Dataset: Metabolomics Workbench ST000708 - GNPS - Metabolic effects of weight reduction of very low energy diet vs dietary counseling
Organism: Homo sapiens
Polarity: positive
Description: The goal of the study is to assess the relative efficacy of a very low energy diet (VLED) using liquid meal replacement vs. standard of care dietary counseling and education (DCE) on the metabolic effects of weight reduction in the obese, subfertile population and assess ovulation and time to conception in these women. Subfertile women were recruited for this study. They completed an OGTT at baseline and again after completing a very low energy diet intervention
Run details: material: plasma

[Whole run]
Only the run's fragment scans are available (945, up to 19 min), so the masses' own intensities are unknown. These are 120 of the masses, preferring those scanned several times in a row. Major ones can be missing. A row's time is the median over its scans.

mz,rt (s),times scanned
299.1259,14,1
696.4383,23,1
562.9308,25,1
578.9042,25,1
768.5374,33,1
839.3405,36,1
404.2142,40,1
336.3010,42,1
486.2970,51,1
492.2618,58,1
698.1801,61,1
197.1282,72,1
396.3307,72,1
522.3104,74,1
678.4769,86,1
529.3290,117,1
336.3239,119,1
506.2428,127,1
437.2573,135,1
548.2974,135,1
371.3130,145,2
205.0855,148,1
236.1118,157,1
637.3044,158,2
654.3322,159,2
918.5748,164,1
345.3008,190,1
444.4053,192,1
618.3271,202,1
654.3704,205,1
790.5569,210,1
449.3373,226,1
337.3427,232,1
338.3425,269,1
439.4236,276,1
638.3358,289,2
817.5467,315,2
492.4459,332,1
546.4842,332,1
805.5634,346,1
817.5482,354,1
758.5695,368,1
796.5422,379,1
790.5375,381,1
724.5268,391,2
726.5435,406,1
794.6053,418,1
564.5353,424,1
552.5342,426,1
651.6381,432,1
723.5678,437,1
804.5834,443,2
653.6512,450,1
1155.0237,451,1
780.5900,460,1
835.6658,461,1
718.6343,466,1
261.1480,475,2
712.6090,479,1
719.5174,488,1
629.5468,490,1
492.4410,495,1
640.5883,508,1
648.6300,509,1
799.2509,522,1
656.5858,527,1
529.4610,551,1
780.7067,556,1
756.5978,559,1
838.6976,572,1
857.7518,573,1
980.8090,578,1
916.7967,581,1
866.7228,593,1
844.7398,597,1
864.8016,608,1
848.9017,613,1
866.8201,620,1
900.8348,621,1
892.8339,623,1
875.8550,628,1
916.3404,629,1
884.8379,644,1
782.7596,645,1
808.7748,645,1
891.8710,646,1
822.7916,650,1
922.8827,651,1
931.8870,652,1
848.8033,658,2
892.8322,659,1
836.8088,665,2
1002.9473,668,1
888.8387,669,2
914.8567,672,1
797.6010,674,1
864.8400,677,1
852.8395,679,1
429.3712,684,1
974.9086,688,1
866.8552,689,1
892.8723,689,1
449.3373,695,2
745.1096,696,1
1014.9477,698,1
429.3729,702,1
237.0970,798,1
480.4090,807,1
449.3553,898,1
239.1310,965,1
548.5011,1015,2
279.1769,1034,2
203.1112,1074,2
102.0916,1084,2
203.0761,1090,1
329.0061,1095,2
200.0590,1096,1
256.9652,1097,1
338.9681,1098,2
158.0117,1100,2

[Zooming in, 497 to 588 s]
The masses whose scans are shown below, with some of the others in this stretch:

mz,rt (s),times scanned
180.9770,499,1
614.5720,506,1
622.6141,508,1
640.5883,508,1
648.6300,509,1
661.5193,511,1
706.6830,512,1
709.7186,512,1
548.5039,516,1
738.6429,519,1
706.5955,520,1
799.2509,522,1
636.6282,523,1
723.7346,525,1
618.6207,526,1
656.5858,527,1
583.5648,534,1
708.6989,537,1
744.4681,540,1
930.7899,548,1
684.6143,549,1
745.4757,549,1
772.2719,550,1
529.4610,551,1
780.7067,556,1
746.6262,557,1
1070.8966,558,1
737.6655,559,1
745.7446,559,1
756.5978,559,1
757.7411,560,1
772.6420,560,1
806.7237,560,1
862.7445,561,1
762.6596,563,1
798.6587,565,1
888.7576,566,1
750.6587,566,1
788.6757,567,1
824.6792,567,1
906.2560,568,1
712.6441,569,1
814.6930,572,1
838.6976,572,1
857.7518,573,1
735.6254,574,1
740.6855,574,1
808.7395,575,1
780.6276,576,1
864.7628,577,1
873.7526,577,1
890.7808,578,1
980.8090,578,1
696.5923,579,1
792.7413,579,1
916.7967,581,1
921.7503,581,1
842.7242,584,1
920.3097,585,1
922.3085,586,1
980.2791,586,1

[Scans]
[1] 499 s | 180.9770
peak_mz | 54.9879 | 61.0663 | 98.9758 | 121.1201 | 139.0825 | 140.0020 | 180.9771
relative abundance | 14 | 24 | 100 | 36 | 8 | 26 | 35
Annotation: Reads as inorganic or metal-containing ion.

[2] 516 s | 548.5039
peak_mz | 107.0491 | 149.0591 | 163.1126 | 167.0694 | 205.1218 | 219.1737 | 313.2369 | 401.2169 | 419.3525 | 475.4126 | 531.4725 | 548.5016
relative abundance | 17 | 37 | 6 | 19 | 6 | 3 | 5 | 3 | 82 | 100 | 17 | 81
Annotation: Likely Irganox 1076, CCCCCCCCCCCCCCCCCCOC(=O)CCc1cc(C(C)(C)C)c(O)c(C(C)(C)C)c1 or a close isomer (C35H62O3, [M+NH4]+). Likely class: Fatty Acyls.
Candidates for C35H62O3 [M+NH4]+, with the chance of each: Irganox 1076, CCCCCCCCCCCCCCCCCCOC(=O)CCc1cc(C(C)(C)C)c(O)c(C(C)(C)C)c1 0.39; octadecyl 3-(2,3-ditert-butyl-4-hydroxyphenyl)propanoate, CCCCCCCCCCCCCCCCCCOC(=O)CCc1ccc(O)c(C(C)(C)C)c1C(C)(C)C 0.03; none of these 0.58
Peak assignments: 548.5016 C35H66NO3+ (precursor); 475.4126 C31H55O3+ (loss of C4H11N); 419.3525 C27H47O3+ (loss of C8H19N); 205.1218 C13H17O2+; 167.0694 C9H11O3+; 149.0591 C9H9O2+; 107.0491 C7H7O+

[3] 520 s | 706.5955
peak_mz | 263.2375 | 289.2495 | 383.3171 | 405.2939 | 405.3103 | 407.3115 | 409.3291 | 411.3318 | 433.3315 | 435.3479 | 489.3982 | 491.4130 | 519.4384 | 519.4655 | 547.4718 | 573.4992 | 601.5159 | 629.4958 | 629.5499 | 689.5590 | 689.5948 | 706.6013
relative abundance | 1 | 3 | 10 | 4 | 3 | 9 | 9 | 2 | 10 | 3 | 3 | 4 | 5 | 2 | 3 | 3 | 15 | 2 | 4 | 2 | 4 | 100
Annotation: Ion formula probably C43H80NO6+. Likely class: Glycerolipids.
Peak assignments: 706.6013 C43H80NO6+ (precursor); 689.5948 C43H79NO5+•; 629.5499 C41H73O4+ (loss of C2H7NO2); 601.5159 C39H69O4+ (loss of C4H11NO2); 573.4992 C41H65O+; 547.4718 C35H63O4+ (loss of C8H17NO2); 519.4655 C33H61NO3+•; 519.4384 C33H59O4+ (loss of C10H21NO2); 435.3479 C27H47O4+; 433.3315 C27H45O4+; 409.3291 C25H45O4+; 383.3171 C23H43O4+; 263.2375 C18H31O+

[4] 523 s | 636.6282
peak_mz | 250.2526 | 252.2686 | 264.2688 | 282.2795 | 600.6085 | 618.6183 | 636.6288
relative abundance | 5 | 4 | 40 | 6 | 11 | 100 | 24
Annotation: The fragments point to ceramide: Cer 18:1;O2/23:0, C41H81NO3, [M+H]+.
Peak assignments: 636.6288 C41H82NO3+ (precursor); 618.6183 C41H80NO2+ (loss of H2O); 600.6085 C41H78NO+ (loss of 2 H2O); 282.2795 C18H36NO+; 264.2688 C18H34N+; 250.2526 C17H32N+

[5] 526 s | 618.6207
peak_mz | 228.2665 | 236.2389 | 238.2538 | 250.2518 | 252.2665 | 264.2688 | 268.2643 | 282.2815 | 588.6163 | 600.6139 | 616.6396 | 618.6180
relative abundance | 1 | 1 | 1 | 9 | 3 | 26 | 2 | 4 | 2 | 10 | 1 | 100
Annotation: Comes out with scan 4, and the two masses fit one molecule, C41H81NO3, as [M+H]+ there and [M+H-H2O]+ here. That would make the ion C41H80NO2+.
Peak assignments: 618.6180 C41H80NO2+ (precursor); 268.2643 C17H34NO+; 264.2688 C18H34N+; 250.2518 C17H32N+

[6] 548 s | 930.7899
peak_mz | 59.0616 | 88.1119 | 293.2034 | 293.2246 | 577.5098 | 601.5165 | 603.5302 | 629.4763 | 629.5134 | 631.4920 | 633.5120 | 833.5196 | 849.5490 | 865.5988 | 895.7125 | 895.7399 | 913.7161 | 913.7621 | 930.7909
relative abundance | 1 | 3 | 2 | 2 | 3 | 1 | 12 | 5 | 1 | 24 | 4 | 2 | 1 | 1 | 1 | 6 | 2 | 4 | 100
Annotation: Neutral losses: NH3 to 913.7621. Low-mass fragments fit 88.1119 C5H14N+. Formula: undetermined. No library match.

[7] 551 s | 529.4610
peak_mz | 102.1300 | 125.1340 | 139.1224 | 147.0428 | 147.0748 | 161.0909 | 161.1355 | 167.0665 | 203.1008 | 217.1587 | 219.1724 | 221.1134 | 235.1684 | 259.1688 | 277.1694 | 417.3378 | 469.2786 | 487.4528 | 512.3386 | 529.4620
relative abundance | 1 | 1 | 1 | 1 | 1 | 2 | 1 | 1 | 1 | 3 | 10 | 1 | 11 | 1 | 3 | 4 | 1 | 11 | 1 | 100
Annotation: Low-mass fragments fit 161.0909 C6H13N2O3+, 139.1224 C8H15N2+. Formula: undetermined. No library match.

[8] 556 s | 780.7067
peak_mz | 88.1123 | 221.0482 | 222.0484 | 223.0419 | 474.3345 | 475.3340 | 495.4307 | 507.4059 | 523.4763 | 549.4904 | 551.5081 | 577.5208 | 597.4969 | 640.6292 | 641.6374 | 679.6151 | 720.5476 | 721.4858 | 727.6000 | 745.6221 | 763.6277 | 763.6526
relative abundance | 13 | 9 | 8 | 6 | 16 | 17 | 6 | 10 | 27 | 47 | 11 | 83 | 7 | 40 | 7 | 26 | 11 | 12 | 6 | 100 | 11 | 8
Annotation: Ion formula probably C48H94NO6+. A better scan would help confirm this.

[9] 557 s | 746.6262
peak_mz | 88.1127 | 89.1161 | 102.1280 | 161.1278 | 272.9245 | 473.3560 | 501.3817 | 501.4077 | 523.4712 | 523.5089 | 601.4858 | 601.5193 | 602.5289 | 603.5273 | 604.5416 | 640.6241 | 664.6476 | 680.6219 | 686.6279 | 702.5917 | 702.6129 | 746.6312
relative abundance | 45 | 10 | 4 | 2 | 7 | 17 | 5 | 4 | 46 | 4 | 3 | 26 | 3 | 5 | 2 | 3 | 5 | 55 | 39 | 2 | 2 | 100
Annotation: Ion formula probably C46H84NO6+. A better scan would help confirm this.
Peak assignments: 746.6312 C46H84NO6+ (precursor); 680.6219 C42H82NO5+ (loss of C4H2O); 601.5193 C39H69O4+ (loss of C7H15NO2); 601.4858 C38H65O5+ (loss of C8H19NO); 523.5089 C34H67O3+; 523.4712 C33H63O4+

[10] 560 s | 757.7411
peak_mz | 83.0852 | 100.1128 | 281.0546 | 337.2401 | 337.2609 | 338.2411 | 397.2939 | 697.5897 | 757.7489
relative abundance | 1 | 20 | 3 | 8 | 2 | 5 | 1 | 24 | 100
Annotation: Low-mass fragments fit 100.1128 C6H14N+, 83.0852 C6H11+. Formula: undetermined. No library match.

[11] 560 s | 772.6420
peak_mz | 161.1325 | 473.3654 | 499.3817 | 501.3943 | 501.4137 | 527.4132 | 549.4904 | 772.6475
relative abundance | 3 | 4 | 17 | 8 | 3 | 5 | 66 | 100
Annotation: Ion formula probably C48H86NO6+.
Peak assignments: 772.6475 C48H86NO6+ (precursor); 501.4137 C29H57O6+; 501.3943 C32H53O4+; 161.1325 C12H17+

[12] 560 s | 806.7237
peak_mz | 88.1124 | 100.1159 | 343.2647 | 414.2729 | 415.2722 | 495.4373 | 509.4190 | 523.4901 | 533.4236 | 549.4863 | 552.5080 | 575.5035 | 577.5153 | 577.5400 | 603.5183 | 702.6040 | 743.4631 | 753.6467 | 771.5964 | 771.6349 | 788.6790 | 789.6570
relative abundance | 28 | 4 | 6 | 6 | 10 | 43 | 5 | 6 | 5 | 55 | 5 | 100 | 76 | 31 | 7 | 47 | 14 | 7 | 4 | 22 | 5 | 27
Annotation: Ion formula probably C50H96NO6+. Likely class: Glycerolipids. A better scan would help confirm this.
Peak assignments: 577.5153 C37H69O4+; 575.5035 C37H67O4+; 549.4863 C35H65O4+; 509.4190 C31H57O5+; 495.4373 C31H59O4+; 343.2647 C23H35O2+

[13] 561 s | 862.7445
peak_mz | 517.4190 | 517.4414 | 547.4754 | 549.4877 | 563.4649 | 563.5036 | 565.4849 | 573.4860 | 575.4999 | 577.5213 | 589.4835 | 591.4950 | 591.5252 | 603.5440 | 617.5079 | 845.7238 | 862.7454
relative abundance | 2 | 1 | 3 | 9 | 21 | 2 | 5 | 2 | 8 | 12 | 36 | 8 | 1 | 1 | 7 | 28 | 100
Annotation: Ion C53H100NO7+, likely [M+NH4]+ of C53H96O7; structure open. Likely class: Glycerolipids.
Peak assignments: 862.7454 C53H100NO7+ (precursor); 845.7238 C53H97O7+ (loss of NH3); 591.4950 C37H67O5+; 589.4835 C37H65O5+; 577.5213 C37H69O4+; 575.4999 C37H67O4+; 573.4860 C37H65O4+; 565.4849 C35H65O5+; 563.5036 C36H67O4+; 563.4649 C35H63O5+; 549.4877 C35H65O4+

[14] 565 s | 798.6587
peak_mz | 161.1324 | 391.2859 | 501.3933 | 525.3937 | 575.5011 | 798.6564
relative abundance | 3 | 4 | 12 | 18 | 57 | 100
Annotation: Ion formula probably C50H88NO6+.
Peak assignments: 798.6564 C50H88NO6+ (precursor); 575.5011 C37H67O4+; 525.3937 C34H53O4+; 501.3933 C32H53O4+; 161.1324 C12H17+

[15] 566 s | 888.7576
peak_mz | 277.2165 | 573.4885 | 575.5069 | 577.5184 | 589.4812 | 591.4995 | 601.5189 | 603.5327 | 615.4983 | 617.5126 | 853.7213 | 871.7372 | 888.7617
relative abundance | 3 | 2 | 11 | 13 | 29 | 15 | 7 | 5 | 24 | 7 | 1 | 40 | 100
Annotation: Ion formula probably C53H103NNaO7+. This ion alone may not settle the call.
Peak assignments: 888.7617 C53H103NNaO7+ (precursor); 871.7372 C53H100NaO7+ (loss of NH3); 617.5126 C37H70NaO5+; 615.4983 C37H68NaO5+; 601.5189 C37H70NaO4+; 591.4995 C37H67O5+; 589.4812 C35H66NaO5+; 277.2165 C18H29O2+

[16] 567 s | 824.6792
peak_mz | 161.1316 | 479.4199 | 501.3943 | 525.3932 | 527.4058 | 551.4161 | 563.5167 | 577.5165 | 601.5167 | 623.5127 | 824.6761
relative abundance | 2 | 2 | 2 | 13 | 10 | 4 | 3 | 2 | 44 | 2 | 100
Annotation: Ion formula probably C52H90NO6+.
Peak assignments: 824.6761 C52H90NO6+ (precursor); 601.5167 C39H69O4+; 577.5165 C37H69O4+; 563.5167 C40H67O+; 527.4058 C34H55O4+; 525.3932 C34H53O4+; 161.1316 C12H17+

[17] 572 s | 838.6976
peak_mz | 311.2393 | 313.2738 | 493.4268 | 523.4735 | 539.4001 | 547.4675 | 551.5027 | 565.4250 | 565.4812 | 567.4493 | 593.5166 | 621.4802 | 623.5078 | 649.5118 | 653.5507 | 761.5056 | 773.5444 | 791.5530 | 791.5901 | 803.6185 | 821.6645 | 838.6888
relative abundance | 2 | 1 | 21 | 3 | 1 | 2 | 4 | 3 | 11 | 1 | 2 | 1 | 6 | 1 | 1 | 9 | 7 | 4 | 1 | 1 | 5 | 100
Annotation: Ion formula probably C53H92NO6+. A better scan would help confirm this.
Peak assignments: 838.6888 C53H92NO6+ (precursor); 821.6645 C53H89O6+ (loss of NH3); 653.5507 C43H73O4+ (loss of C10H19NO2); 623.5078 C37H69NO6+•; 565.4812 C35H65O5+; 565.4250 C37H57O4+; 551.5027 C35H67O4+; 523.4735 C33H63O4+; 313.2738 C19H37O3+

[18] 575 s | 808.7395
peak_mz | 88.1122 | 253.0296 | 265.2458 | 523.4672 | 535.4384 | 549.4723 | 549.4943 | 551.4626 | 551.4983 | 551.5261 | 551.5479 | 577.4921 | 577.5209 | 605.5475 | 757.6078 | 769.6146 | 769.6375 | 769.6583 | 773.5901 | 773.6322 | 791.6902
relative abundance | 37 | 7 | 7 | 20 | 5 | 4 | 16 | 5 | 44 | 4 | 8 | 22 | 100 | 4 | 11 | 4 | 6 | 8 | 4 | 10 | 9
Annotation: Ion formula C50H98NO6+; adduct and structure open. Likely class: Glycerolipids. A better scan would help confirm this.
Peak assignments: 577.5209 C37H69O4+

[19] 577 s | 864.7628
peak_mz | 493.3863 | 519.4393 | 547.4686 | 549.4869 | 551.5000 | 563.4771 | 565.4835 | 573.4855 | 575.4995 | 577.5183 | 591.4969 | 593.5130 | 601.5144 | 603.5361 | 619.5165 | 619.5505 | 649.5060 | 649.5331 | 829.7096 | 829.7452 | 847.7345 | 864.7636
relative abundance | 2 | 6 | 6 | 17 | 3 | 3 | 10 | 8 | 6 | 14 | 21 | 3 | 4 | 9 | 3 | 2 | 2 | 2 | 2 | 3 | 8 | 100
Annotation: Ion formula probably C53H102NO7+.
Peak assignments: 864.7636 C53H102NO7+ (precursor); 847.7345 C53H99O7+ (loss of NH3); 619.5505 C36H75O7+; 619.5165 C38H69NO5+•; 603.5361 C39H71O4+; 593.5130 C37H69O5+; 591.4969 C37H67O5+; 577.5183 C37H69O4+; 575.4995 C37H67O4+; 565.4835 C35H65O5+; 551.5000 C35H67O4+; 549.4869 C35H65O4+; 547.4686 C35H63O4+; 519.4393 C33H59O4+; 493.3863 C30H53O5+

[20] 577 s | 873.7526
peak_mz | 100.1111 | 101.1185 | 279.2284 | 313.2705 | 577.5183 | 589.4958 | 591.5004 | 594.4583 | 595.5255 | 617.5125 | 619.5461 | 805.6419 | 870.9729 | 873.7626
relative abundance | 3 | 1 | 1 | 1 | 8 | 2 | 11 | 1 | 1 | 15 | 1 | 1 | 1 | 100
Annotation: Ion formula probably C55H101O7+. This ion alone may not settle the call.
Peak assignments: 873.7626 C55H101O7+ (precursor); 619.5461 C36H75O7+; 617.5125 C39H69O5+; 595.5255 C37H71O5+; 591.5004 C37H67O5+; 577.5183 C37H69O4+

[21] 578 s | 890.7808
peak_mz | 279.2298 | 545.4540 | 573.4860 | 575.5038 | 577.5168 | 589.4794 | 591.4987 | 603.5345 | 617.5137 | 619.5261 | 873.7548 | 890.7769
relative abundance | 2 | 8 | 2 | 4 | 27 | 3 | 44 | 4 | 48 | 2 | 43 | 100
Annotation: Ion formula probably C55H104NO7+.
Peak assignments: 890.7769 C55H104NO7+ (precursor); 873.7548 C55H101O7+ (loss of NH3); 619.5261 C39H71O5+; 617.5137 C39H69O5+; 603.5345 C39H71O4+; 591.4987 C37H67O5+; 589.4794 C37H65O5+; 577.5168 C37H69O4+; 575.5038 C37H67O4+; 573.4860 C37H65O4+; 545.4540 C35H61O4+; 279.2298 C18H31O2+

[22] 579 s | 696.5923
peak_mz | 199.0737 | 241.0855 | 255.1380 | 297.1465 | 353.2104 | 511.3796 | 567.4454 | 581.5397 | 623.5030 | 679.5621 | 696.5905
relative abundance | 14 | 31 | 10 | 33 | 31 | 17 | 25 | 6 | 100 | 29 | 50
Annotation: Ion formula probably C45H78NO4+.
Peak assignments: 696.5905 C45H78NO4+ (precursor); 679.5621 C45H75O4+ (loss of NH3); 623.5030 C41H67O4+ (loss of C4H11N); 511.3796 C33H51O4+ (loss of C12H27N); 353.2104 C23H29O3+; 297.1465 C19H21O3+; 255.1380 C17H19O2+; 241.0855 C15H13O3+

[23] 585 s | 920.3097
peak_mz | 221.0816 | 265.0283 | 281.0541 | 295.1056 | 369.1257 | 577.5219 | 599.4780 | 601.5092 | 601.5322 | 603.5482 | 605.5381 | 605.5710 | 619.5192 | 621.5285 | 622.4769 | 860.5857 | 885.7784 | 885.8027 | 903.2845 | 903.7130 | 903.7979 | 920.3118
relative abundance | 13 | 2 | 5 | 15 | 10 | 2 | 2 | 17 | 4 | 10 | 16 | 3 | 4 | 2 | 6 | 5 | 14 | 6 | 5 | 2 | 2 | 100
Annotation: Reads as siloxane background ion. A better scan would help confirm this.

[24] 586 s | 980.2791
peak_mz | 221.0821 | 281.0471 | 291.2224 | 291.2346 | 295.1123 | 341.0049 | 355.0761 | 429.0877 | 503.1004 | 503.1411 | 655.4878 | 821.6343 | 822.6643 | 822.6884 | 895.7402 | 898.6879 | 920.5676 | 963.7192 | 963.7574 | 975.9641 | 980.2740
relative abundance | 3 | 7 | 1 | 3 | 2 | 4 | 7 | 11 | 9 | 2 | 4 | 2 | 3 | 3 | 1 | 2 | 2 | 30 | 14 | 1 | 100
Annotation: Reads as siloxane background ion. A better scan would help confirm this.

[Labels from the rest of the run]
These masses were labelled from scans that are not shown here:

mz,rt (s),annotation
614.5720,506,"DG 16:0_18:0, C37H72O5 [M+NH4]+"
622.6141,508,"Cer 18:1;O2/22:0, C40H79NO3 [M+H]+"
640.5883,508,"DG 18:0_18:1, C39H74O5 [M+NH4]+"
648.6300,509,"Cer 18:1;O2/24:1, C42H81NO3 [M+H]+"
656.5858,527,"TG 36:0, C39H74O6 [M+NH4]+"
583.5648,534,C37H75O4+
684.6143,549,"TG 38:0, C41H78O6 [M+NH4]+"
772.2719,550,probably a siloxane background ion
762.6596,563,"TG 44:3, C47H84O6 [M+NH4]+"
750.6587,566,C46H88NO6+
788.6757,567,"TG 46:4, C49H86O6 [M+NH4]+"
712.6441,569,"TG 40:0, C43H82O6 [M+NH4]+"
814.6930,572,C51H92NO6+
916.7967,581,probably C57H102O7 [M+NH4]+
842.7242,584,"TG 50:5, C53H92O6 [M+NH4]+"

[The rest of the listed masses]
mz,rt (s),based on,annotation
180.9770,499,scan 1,probably an inorganic or metal-containing ion
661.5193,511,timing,probably [M+K]+ of the molecule that gives 640.5883 (DG 18:0_18:1)
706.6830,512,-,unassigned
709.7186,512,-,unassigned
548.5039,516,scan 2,"likely Irganox 1076 or an isomer, C35H62O3 [M+NH4]+, usually a lab contaminant"
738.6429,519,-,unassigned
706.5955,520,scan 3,tentatively C43H80NO6+
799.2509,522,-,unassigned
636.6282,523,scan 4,"Cer 18:1;O2/23:0, C41H81NO3 [M+H]+"
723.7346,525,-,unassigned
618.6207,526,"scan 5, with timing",probably [M+H-H2O]+ of the molecule that gives 636.6282 (Cer 18:1;O2/23:0)
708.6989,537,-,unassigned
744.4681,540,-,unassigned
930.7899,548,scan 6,unassigned
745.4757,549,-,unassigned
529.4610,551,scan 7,unassigned
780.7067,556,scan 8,tentatively C48H94NO6+
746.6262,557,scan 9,tentatively C46H84NO6+
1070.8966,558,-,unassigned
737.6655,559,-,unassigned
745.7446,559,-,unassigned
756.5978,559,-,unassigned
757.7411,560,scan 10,unassigned
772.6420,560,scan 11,tentatively C48H86NO6+
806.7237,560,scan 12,tentatively C50H96NO6+
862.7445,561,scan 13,probably C53H96O7 [M+NH4]+
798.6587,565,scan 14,tentatively C50H88NO6+
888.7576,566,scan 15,tentatively C53H103NNaO7+
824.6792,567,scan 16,tentatively C52H90NO6+
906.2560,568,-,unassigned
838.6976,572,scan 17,tentatively C53H92NO6+
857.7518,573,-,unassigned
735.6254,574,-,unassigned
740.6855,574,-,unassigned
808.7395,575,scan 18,probably C50H98NO6+
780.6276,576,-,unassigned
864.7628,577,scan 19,tentatively C53H102NO7+
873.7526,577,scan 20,tentatively C55H101O7+
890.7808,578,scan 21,tentatively C55H104NO7+
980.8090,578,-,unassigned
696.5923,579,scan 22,tentatively C45H78NO4+
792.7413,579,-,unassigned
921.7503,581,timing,probably [M+Na]+ of the molecule that gives 916.7967 (C57H102O7)
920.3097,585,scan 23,probably a siloxane background ion
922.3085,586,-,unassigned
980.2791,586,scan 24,probably a siloxane background ion

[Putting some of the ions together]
- At 508 s, 2 masses probably come from one molecule, DG 18:0_18:1 (C39H74O5): 640.5883 [M+NH4]+ and 661.5193 [M+K]+.
- At 523 s, 2 masses probably come from one molecule, Cer 18:1;O2/23:0 (C41H81NO3): 636.6282 [M+H]+ and 618.6207 [M+H-H2O]+.
- At 581 s, 2 masses probably come from one molecule, C57H102O7: 916.7967 [M+NH4]+ and 921.7503 [M+Na]+.